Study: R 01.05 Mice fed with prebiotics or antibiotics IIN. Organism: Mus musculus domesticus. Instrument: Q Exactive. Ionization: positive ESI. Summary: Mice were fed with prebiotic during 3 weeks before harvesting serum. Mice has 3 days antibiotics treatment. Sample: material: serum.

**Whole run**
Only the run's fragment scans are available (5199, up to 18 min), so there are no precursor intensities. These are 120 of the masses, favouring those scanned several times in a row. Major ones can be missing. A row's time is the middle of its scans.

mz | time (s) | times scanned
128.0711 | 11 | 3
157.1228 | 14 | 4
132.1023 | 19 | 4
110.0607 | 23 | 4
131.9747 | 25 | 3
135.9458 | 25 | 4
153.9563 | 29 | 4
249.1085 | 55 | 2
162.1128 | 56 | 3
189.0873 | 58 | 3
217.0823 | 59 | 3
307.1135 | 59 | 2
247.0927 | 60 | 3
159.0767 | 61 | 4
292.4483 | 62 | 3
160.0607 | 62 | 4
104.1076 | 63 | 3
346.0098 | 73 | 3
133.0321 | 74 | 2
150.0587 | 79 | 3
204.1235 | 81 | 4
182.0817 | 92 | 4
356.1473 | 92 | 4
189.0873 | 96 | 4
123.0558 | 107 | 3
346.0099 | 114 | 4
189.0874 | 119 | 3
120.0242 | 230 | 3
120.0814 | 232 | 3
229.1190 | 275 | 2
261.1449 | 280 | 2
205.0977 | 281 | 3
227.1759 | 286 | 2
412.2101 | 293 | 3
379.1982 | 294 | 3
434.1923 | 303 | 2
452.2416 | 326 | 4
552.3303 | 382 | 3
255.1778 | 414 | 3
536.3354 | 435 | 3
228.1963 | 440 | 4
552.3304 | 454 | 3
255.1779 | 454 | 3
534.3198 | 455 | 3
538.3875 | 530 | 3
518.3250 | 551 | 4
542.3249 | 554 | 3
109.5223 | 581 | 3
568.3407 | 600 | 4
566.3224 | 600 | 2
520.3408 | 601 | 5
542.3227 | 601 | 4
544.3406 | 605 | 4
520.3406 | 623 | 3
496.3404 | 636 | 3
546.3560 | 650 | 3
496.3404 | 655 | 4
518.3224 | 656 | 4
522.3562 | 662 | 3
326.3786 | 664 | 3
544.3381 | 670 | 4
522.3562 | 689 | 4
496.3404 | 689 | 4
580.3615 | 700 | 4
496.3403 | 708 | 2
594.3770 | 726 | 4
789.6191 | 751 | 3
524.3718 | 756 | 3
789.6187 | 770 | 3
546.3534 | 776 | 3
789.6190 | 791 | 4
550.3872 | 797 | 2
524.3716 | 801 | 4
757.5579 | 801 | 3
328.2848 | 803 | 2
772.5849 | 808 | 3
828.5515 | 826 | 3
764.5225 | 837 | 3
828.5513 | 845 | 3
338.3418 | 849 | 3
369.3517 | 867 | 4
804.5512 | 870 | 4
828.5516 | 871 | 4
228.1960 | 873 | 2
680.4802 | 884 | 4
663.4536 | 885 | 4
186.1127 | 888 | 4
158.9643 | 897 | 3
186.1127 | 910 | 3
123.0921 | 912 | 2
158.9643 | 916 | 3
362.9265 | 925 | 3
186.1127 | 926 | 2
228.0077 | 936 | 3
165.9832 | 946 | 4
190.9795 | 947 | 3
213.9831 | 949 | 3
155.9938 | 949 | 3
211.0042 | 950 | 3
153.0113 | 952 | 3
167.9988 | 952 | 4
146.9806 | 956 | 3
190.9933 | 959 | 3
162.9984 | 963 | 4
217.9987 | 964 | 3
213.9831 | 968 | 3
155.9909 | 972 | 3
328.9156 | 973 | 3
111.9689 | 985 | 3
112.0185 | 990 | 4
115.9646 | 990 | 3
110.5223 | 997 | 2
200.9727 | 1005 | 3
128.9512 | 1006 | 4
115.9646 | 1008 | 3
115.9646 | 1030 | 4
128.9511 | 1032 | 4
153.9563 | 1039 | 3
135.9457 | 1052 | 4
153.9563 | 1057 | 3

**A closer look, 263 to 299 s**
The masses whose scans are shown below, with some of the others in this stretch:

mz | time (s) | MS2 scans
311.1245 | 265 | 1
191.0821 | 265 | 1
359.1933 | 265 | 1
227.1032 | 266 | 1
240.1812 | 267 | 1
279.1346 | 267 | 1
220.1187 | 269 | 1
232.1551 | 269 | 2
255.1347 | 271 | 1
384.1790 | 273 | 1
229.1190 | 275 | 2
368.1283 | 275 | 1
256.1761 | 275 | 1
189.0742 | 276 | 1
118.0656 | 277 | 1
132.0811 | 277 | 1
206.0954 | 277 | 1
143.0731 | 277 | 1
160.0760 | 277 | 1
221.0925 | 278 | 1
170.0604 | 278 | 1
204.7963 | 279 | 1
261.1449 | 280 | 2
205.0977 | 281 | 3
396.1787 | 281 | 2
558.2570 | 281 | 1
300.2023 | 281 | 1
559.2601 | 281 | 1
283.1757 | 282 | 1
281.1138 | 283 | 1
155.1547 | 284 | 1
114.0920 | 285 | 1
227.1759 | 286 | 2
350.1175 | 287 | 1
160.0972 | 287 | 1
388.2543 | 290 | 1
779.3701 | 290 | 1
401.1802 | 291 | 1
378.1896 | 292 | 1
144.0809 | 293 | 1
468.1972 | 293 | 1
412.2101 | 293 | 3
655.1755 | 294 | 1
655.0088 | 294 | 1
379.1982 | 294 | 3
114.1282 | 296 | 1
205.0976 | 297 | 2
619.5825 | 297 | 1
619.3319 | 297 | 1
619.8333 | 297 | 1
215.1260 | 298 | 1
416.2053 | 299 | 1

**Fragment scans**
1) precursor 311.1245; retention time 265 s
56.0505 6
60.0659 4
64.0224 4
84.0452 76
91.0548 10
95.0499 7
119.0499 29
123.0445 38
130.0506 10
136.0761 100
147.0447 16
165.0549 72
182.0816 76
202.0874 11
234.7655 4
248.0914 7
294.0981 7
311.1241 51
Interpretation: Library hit: Glutamyltyrosine; C14H18N2O6; [M+H]+; N(=C(O)CCC(N)C(=O)O)C(Cc1ccc(O)cc1)C(=O)O.
Annotated peaks:
  m/z 84.0452 C4H6NO+
  m/z 91.0548 C7H7+ benzyl/tropylium
  m/z 95.0499 C6H7O+ (*c1ccc(O)cc1)
  m/z 119.0499 C8H7O+
  m/z 123.0445 C7H7O2+
  m/z 130.0506 C5H8NO3+
  m/z 136.0761 C8H10NO+ tyrosine immonium
  m/z 147.0447 C9H7O2+
  m/z 165.0549 C9H9O3+ (*C(Cc1ccc(O)cc1)C(=O)O)
  m/z 182.0816 C9H12NO3+
  m/z 202.0874 C12H12NO2+
  m/z 294.0981 C14H16NO6+ loss of NH3
  m/z 311.1241 C14H19N2O6+ (precursor)

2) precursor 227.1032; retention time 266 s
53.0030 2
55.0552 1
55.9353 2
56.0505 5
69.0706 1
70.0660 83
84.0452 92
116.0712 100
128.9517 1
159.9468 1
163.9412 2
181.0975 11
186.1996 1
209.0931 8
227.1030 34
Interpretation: Putatively PyroGlu-Pro (C10H14N2O4, [M+H]+): O=C1CCC(C(=O)N2CCCC2C(=O)O)N1.
Annotated peaks:
  m/z 56.0505 C3H6N+
  m/z 70.0660 C4H8N+ pyrrolinium (proline/pyrrolidine immonium)
  m/z 84.0452 C4H6NO+ (*C1CCC(=O)N1)
  m/z 116.0712 C5H10NO2+
  m/z 181.0975 C9H13N2O2+ loss of CH2O2
  m/z 209.0931 C10H13N2O3+ loss of H2O
  m/z 227.1030 C10H15N2O4+ (precursor)

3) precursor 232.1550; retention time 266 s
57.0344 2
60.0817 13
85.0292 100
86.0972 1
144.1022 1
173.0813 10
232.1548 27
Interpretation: [M+H]+ of CAR 4:0, C11H21NO4 (rule-based lipid annotation). The spectrum gives chain length, not branching or attachment site.
Annotated peaks:
  m/z 60.0817 C3H10N+
  m/z 85.0292 C4H5O2+
  m/z 173.0813 C8H13O4+ loss of C3H9N
  m/z 232.1548 C11H22NO4+ (precursor)

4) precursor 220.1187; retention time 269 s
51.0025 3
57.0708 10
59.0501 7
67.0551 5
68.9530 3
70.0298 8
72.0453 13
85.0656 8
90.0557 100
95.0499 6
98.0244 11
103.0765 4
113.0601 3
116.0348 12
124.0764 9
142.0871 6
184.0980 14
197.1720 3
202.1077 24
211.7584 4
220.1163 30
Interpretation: [M+H]+ of pantothenic acid (C9H17NO5); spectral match. CC(C)(CO)C(O)C(=O)NCCC(=O)O No standard was run, so an isomer is possible.
Annotated peaks:
  m/z 57.0708 C4H9+
  m/z 59.0501 C3H7O+
  m/z 67.0551 C5H7+
  m/z 70.0298 C3H4NO+
  m/z 72.0453 C3H6NO+
  m/z 85.0656 C5H9O+
  m/z 90.0557 C3H8NO2+
  m/z 95.0499 C6H7O+
  m/z 98.0244 C4H4NO2+
  m/z 103.0765 C5H11O2+ (*C(O)C(C)(C)CO)
  m/z 113.0601 C6H9O2+
  m/z 116.0348 C4H6NO3+ (*C(=O)NCCC(=O)O)
  m/z 124.0764 C7H10NO+
  m/z 142.0871 C7H12NO2+ loss of C2H6O3
  m/z 184.0980 C9H14NO3+ loss of 2 H2O
  m/z 202.1077 C9H16NO4+ loss of H2O

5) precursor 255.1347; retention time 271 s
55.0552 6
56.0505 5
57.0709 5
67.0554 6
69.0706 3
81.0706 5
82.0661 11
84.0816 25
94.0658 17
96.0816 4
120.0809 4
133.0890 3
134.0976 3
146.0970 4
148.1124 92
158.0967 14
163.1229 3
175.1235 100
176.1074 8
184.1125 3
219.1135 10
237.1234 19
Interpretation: Likely pyrraline, NC(CCCCn1c(C=O)ccc1CO)C(=O)O (C12H18N2O4, [M+H]+).
Structure candidates for C12H18N2O4 [M+H]+, most likely first:
  pyrraline, NC(CCCCn1c(C=O)ccc1CO)C(=O)O 0.70
  NC(CCCCc1cc(CO)[nH]c1C=O)C(=O)O 0.04
  other 0.26
Annotated peaks:
  m/z 55.0552 C4H7+
  m/z 56.0505 C3H6N+
  m/z 57.0709 C4H9+
  m/z 67.0554 C5H7+
  m/z 81.0706 C6H9+
  m/z 82.0661 C5H8N+
  m/z 84.0816 C5H10N+
  m/z 94.0658 C6H8N+
  m/z 96.0816 C6H10N+
  m/z 120.0809 C8H10N+
  m/z 146.0970 C10H12N+
  m/z 148.1124 C10H14N+
  m/z 158.0967 C11H12N+
  m/z 175.1235 C11H15N2+ loss of CH4O4
  m/z 176.1074 C11H14NO+ loss of CH5NO3
  m/z 219.1135 C12H15N2O2+ loss of 2 H2O

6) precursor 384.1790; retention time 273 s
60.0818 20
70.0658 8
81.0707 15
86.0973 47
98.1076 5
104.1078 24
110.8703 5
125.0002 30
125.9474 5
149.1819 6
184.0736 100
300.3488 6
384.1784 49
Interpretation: A weak lead: LPC 7:1;O, C15H30NO8P, [M+H]+.
Annotated peaks:
  m/z 60.0818 C3H10N+
  m/z 70.0658 C4H8N+
  m/z 81.0707 C6H9+
  m/z 86.0973 C5H12N+
  m/z 104.1078 C5H14NO+
  m/z 125.0002 C2H6O4P+
  m/z 184.0736 C5H15NO4P+
  m/z 384.1784 C15H31NO8P+ (precursor)

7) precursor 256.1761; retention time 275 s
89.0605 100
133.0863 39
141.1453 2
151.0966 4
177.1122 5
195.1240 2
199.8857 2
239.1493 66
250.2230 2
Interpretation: C10H22O6, seen as [M+NH4]+; assigned to pentaethylene glycol, OCCOCCOCCOCCOCCO.
Structure candidates for C10H22O6 [M+NH4]+, most likely first:
  pentaethylene glycol, OCCOCCOCCOCCOCCO 0.91
  other 0.09
Annotated peaks:
  m/z 89.0605 C4H9O2+ (*CCOCCO)
  m/z 133.0863 C6H13O3+ (*CCOCCOCCO)
  m/z 151.0966 C6H15O4+ (*OCCOCCOCCO)
  m/z 177.1122 C8H17O4+ (*CCOCCOCCOCCO)
  m/z 239.1493 C10H23O6+ loss of NH3

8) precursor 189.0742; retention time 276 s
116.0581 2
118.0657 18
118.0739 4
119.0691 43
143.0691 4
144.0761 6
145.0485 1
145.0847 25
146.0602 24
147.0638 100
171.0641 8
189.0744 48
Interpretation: Reads as siloxane background ion.

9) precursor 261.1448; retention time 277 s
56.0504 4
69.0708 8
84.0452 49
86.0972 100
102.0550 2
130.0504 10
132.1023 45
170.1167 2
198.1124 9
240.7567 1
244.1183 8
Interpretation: gamma-Glutamylleucine, C11H20N2O5, [M+H]+, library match (level 2). SMILES CC(C)CC(NC(=O)CCC(N)C(=O)O)C(=O)O No standard was run, so an isomer is possible.
Annotated peaks:
  m/z 56.0504 C3H6N+
  m/z 84.0452 C4H6NO+
  m/z 86.0972 C5H12N+
  m/z 102.0550 C4H8NO2+
  m/z 130.0504 C5H8NO3+
  m/z 132.1023 C6H14NO2+
  m/z 244.1183 C11H18NO5+ loss of NH3

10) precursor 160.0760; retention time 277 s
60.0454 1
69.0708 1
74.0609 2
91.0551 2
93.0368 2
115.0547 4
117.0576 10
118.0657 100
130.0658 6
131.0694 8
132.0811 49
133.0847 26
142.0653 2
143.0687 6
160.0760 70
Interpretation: Likely formula C10H9NO ([M+H]+, ion C10H10NO+).
Structure candidates for C10H9NO [M+H]+, most likely first:
  Indole-3-acetaldehyde, O=CCc1c[nH]c2ccccc12 0.29
  other 0.71
Annotated peaks:
  m/z 115.0547 C9H7+ loss of CH3NO
  m/z 118.0657 C8H8N+ loss of C2H2O
  m/z 130.0658 C9H8N+ loss of CH2O
  m/z 132.0811 C9H10N+ loss of CO
  m/z 160.0760 C10H10NO+ (precursor)

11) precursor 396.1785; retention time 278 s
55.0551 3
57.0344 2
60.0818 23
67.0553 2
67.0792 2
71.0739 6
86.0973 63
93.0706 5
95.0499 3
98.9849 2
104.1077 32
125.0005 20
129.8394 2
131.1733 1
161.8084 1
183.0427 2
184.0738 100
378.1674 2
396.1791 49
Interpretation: Ranked ion formulas (unconfirmed): C16H31NO8P+, score 0.75; C21H27NNaO5+, score 0.23. If right, neutral C16H30NO8P, [M+H]+. Under C16H31NO8P+: fragment formulas: 184.0738 C5H15NO4P+, 125.0005 C2H6O4P+, 104.1077 C5H14NO+, 93.0706 C7H9+, 86.0973 C5H12N+, 60.0818 C3H10N+. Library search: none.

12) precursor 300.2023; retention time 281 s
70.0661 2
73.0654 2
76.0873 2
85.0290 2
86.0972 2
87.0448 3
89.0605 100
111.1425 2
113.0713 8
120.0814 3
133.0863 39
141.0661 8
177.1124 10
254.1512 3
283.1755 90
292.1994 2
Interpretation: C12H26O7, seen as [M+NH4]+; assigned to Hexaethylene glycol, OCCOCCOCCOCCOCCOCCO.
Structure candidates for C12H26O7 [M+NH4]+, most likely first:
  Hexaethylene glycol, OCCOCCOCCOCCOCCOCCO 0.92
  other 0.08
Annotated peaks:
  m/z 89.0605 C4H9O2+ (*CCOCCO)
  m/z 133.0863 C6H13O3+ (*CCOCCOCCO)
  m/z 283.1755 C12H27O7+ loss of NH3

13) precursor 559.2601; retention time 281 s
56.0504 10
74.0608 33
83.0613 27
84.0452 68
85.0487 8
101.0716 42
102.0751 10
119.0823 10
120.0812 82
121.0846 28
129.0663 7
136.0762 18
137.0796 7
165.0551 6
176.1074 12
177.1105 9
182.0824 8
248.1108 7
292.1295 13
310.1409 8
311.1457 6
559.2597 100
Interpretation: Likely formula C27H35N5O8 ([M+H]+, ion C27H36N5O8+). What was isolated is the M+1 isotope of that ion.

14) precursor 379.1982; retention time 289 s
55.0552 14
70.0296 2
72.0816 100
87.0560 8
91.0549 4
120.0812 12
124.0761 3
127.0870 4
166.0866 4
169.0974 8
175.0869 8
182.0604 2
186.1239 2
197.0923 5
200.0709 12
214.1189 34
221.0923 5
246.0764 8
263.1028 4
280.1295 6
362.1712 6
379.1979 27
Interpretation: Likely Val-Asn-Phe, CC(C)C(N)C(=O)NC(CC(N)=O)C(=O)NC(Cc1ccccc1)C(=O)O or a close isomer (C18H26N4O5, [M+H]+).
Annotated peaks:
  m/z 55.0552 C4H7+
  m/z 72.0816 C4H10N+
  m/z 87.0560 C3H7N2O+
  m/z 91.0549 C7H7+
  m/z 120.0812 C8H10N+
  m/z 166.0866 C9H12NO2+
  m/z 169.0974 C8H13N2O2+
  m/z 175.0869 C10H11N2O+
  m/z 197.0923 C9H13N2O3+
  m/z 200.0709 C12H10NO2+
  m/z 214.1189 C9H16N3O3+
  m/z 221.0923 C11H13N2O3+
  m/z 379.1979 C18H27N4O5+ (precursor)

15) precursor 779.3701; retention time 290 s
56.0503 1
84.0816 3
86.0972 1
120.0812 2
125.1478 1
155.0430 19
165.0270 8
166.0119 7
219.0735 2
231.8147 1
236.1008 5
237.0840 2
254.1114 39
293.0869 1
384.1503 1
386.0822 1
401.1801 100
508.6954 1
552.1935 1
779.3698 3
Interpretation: Appears at about the same time as scan 14, and together they fit one molecule, C18H26N4O5, as [M+H]+ there and [2M+Na]+ here. Likely Val-Asn-Phe, CC(C)C(N)C(=O)NC(CC(N)=O)C(=O)NC(Cc1ccccc1)C(=O)O or a close isomer (C18H26N4O5, [2M+Na]+). Another ion of the same compound would help confirm this.
Annotated peaks:
  m/z 236.1008 C6H14N5O5+
  m/z 254.1114 C6H16N5O6+
  m/z 779.3698 C36H52N8NaO10+ (precursor)

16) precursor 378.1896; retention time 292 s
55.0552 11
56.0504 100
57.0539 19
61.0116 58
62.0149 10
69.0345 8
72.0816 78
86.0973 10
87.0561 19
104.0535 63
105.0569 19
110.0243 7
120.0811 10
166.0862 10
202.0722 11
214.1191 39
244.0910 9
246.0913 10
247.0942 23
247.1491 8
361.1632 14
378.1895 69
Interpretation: Fragments with one fitting formula: 120.0811 C8H10N+, 110.0243 C5H4NO2+, 87.0561 C3H7N2O+, 86.0973 C5H12N+, 72.0816 C4H10N+, 69.0345 C4H5O+, 56.0504 C3H6N+, 55.0552 C4H7+. Ranked ion formulas (unconfirmed): C16H32N3O3S2+, score 0.12. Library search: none.

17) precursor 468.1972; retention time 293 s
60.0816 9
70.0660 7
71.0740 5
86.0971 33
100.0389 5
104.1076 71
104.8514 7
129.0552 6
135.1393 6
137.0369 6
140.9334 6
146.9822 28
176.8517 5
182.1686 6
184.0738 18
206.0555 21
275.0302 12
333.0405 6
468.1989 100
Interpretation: Fragments with one fitting formula: 104.1076 C5H14NO+, 86.0971 C5H12N+, 70.0660 C4H8N+, 60.0816 C3H10N+. Formula: undetermined. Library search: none.

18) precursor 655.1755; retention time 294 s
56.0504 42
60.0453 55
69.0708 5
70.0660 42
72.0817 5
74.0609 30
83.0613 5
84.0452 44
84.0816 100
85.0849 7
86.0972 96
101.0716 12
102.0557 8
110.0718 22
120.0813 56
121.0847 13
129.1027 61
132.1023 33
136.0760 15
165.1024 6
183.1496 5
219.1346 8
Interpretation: Fragments with one fitting formula: 120.0813 C8H10N+, 110.0718 C5H8N3+, 102.0557 C4H8NO2+, 101.0716 C4H9N2O+, 86.0972 C5H12N+, 84.0816 C5H10N+, 84.0452 C4H6NO+, 83.0613 C4H7N2+, 74.0609 C3H8NO+, 72.0817 C4H10N+, 70.0660 C4H8N+, 60.0453 C2H6NO+, 56.0504 C3H6N+. Formula: undetermined. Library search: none.

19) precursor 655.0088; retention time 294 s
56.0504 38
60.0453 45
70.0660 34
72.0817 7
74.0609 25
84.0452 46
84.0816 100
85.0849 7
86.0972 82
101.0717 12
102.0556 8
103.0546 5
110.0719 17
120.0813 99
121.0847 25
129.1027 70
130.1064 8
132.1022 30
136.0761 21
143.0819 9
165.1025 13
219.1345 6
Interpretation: Fragments with one fitting formula: 143.0819 C6H11N2O2+, 120.0813 C8H10N+, 110.0719 C5H8N3+, 103.0546 C8H7+, 102.0556 C4H8NO2+, 101.0717 C4H9N2O+, 86.0972 C5H12N+, 84.0816 C5H10N+, 84.0452 C4H6NO+, 74.0609 C3H8NO+, 72.0817 C4H10N+, 70.0660 C4H8N+, 60.0453 C2H6NO+, 56.0504 C3H6N+. Formula: undetermined. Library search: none.

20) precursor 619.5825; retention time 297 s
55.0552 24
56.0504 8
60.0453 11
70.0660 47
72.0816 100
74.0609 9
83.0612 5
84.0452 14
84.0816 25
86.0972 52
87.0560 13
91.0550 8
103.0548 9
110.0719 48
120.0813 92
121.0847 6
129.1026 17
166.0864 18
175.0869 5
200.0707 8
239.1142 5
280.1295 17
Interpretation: Fragments with one fitting formula: 120.0813 C8H10N+, 110.0719 C5H8N3+, 103.0548 C8H7+, 91.0550 C7H7+, 87.0560 C3H7N2O+, 86.0972 C5H12N+, 84.0816 C5H10N+, 84.0452 C4H6NO+, 83.0612 C4H7N2+, 74.0609 C3H8NO+, 72.0816 C4H10N+, 70.0660 C4H8N+, 60.0453 C2H6NO+, 56.0504 C3H6N+, 55.0552 C4H7+. Formula: undetermined. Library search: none.

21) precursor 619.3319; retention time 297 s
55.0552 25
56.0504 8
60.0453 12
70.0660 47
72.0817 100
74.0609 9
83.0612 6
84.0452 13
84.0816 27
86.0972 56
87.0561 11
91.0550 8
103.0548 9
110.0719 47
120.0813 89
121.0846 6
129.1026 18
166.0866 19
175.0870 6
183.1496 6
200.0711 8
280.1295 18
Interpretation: Fragments with one fitting formula: 120.0813 C8H10N+, 110.0719 C5H8N3+, 103.0548 C8H7+, 91.0550 C7H7+, 87.0561 C3H7N2O+, 86.0972 C5H12N+, 84.0816 C5H10N+, 84.0452 C4H6NO+, 83.0612 C4H7N2+, 74.0609 C3H8NO+, 72.0817 C4H10N+, 70.0660 C4H8N+, 60.0453 C2H6NO+, 56.0504 C3H6N+, 55.0552 C4H7+. Formula: undetermined. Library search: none.

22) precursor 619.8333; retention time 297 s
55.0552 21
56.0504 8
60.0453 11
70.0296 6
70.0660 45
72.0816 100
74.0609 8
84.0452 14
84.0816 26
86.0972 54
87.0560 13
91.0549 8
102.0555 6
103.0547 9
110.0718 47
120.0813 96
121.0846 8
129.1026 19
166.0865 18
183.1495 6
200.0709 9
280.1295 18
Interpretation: Fragments with one fitting formula: 120.0813 C8H10N+, 110.0718 C5H8N3+, 103.0547 C8H7+, 102.0555 C4H8NO2+, 91.0549 C7H7+, 87.0560 C3H7N2O+, 86.0972 C5H12N+, 84.0816 C5H10N+, 84.0452 C4H6NO+, 74.0609 C3H8NO+, 72.0816 C4H10N+, 70.0660 C4H8N+, 70.0296 C3H4NO+, 60.0453 C2H6NO+, 56.0504 C3H6N+, 55.0552 C4H7+. Formula: undetermined. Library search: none.

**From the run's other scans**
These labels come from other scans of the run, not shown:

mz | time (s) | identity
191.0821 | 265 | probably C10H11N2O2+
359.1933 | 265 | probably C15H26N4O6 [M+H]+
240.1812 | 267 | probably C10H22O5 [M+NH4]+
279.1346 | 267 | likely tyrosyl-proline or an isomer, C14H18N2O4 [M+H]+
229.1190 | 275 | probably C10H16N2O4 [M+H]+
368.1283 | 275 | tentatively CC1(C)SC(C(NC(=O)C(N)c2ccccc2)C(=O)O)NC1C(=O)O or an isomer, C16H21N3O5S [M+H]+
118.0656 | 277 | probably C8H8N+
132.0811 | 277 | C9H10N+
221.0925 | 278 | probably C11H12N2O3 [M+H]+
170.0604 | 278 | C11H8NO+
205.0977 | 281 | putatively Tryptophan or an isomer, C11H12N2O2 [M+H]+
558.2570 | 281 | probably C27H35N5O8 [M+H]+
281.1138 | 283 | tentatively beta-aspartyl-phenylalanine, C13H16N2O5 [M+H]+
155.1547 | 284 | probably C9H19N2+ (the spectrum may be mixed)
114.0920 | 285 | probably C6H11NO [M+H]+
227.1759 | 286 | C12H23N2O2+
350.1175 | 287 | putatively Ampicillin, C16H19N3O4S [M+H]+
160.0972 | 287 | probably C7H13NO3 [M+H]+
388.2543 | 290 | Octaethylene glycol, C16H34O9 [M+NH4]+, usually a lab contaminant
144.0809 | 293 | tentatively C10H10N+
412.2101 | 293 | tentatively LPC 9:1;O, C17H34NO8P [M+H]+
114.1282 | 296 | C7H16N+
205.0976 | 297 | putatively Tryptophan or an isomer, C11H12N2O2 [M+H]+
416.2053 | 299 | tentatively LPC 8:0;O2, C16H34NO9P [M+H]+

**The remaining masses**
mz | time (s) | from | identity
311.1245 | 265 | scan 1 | putatively Glutamyltyrosine, C14H18N2O6 [M+H]+
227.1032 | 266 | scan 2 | putatively PyroGlu-Pro, C10H14N2O4 [M+H]+
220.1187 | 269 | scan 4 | putatively pantothenic acid, C9H17NO5 [M+H]+
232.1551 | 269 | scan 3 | CAR 4:0, C11H21NO4 [M+H]+
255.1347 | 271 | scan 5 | likely pyrraline, C12H18N2O4 [M+H]+
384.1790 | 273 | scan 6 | tentatively LPC 7:1;O, C15H30NO8P [M+H]+
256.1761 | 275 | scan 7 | pentaethylene glycol, C10H22O6 [M+NH4]+, usually a lab contaminant
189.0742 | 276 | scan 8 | probably a siloxane background ion
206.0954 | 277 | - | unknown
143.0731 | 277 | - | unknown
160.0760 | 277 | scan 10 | probably C10H9NO [M+H]+
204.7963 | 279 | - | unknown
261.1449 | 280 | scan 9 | putatively gamma-Glutamylleucine or an isomer, C11H20N2O5 [M+H]+
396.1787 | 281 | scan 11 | unknown
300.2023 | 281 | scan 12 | Hexaethylene glycol, C12H26O7 [M+NH4]+, usually a lab contaminant
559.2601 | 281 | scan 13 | perhaps an isotope peak of C27H36N5O8+
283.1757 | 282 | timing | probably [M+H]+ of the molecule that gives 300.2023 (Hexaethylene glycol), usually a lab contaminant
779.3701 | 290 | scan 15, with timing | probably [2M+Na]+ of the molecule that gives 379.1982 (likely Val-Asn-Phe or an isomer)
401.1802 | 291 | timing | probably [M+Na]+ of the molecule that gives 379.1982 (likely Val-Asn-Phe or an isomer)
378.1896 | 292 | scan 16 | unknown
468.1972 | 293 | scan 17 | unknown
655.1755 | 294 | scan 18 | unknown
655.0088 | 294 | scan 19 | unknown
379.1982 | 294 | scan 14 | likely Val-Asn-Phe or an isomer, C18H26N4O5 [M+H]+
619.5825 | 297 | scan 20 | unknown
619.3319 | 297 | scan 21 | unknown
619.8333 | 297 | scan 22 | unknown
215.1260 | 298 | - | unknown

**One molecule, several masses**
- At 281 s, 2 masses probably come from one molecule, Hexaethylene glycol (C12H26O7), usually a lab contaminant: 300.2023 [M+NH4]+ and 283.1757 [M+H]+.
- At 294 s, 3 masses probably come from one molecule, likely Val-Asn-Phe or an isomer (C18H26N4O5): 379.1982 [M+H]+, 401.1802 [M+Na]+ and 779.3701 [2M+Na]+.